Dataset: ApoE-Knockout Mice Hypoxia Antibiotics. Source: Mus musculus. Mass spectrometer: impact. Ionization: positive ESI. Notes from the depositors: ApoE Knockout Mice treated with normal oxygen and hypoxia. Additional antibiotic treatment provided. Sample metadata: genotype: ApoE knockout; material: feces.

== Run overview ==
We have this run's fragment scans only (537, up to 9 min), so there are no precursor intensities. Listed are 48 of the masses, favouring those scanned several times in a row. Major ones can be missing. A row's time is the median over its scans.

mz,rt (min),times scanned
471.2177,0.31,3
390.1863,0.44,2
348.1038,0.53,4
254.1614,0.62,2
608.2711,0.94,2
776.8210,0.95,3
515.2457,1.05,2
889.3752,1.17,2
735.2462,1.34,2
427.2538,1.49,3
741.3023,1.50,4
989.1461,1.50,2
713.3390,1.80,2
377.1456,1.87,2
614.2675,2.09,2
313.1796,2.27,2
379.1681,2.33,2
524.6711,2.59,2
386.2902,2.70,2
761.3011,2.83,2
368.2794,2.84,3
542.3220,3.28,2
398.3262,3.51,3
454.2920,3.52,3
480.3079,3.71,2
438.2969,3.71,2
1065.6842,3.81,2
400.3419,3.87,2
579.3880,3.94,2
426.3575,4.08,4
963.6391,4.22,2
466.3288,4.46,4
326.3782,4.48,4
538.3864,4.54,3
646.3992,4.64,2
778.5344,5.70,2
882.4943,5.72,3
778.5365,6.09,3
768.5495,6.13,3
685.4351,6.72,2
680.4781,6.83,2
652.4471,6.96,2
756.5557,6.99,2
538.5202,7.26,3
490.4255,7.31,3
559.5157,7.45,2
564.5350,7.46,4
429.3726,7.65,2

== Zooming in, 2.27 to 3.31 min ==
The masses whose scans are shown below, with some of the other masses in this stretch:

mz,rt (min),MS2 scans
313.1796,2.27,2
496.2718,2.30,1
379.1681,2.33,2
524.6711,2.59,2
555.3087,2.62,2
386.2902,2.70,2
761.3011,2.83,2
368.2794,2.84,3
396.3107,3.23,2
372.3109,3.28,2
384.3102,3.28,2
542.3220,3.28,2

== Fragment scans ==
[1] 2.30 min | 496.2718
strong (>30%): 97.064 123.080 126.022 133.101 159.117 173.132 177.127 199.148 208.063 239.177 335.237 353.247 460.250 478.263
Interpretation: Ion formula C26H42NO6S+; adduct and structure open. Class: Steroids and steroid derivatives.
Peak assignments:
- 97.064 C6H9O+
- 123.080 C8H11O+
- 126.022 C2H8NO3S+
- 133.101 C10H13+
- 159.117 C12H15+
- 173.132 C13H17+
- 177.127 C12H17O+
- 199.148 C15H19+
- 208.063 C7H14NO4S+
- 335.237 C24H31O+
- 353.247 C24H33O2+
- 460.250 C26H38NO4S+ (loss of 2 H2O)
- 478.263 C26H40NO5S+ (loss of H2O)
Possible structures for C26H41NO6S [M+H]+ (probability):
- CC(CCC(=O)NCCS(=O)(=O)O)C1CCC2C3C(O)CC4=CC(=O)CCC4(C)C3CCC12C, p=0.09
- CC(CCC(=O)NCCS(=O)(=O)O)C1CCC2=C3CCC4CC(O)CCC4(C)C3CC(=O)C21C (in silico), p=0.05
- not listed, p=0.86

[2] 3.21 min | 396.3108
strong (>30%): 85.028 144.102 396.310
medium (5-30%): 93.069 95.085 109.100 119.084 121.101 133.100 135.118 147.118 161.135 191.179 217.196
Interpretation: Ion C23H42NO4+, likely [M]+ of C23H42NO4; structure open. Class: Fatty Acyls.
Peak assignments:
- 85.028 C4H5O2+
- 93.069 C7H9+
- 95.085 C7H11+
- 109.100 C8H13+
- 119.084 C9H11+
- 121.101 C9H13+
- 133.100 C10H13+
- 144.102 C7H14NO2+
- 191.179 C14H23+
- 396.310 precursor

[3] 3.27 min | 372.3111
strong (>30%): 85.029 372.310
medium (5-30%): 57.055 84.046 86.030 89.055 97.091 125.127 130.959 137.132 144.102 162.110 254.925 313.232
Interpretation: Ion formula C21H42NO4+; adduct and structure open. Class: Fatty Acyls.
Peak assignments:
- 85.029 C4H5O2+
- 137.132 C10H17+
- 144.102 C7H14NO2+
- 372.310 precursor

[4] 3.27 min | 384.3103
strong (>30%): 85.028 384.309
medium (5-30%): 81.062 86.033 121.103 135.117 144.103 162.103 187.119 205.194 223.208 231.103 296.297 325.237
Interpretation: acylcarnitine; CAR 15:1; C22H41NO4; [M+H]+.
Peak assignments:
- 85.028 C4H5O2+
- 135.117 C10H15+
- 162.103 C11H14O+•
- 325.237 C19H33O4+ (loss of C3H9N)
- 384.309 precursor

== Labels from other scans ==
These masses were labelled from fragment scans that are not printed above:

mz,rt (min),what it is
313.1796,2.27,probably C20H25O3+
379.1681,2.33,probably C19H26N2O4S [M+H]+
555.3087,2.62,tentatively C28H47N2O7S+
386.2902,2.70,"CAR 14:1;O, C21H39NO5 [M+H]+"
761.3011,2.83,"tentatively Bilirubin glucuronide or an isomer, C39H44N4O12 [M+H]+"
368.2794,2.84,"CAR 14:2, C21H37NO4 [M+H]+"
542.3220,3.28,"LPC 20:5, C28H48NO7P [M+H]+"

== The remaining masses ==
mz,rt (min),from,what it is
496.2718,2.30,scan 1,C26H42NO6S+
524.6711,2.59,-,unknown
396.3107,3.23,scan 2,probably C23H42NO4 [M]+
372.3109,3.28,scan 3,C21H42NO4+
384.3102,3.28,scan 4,"CAR 15:1, C22H41NO4 [M+H]+"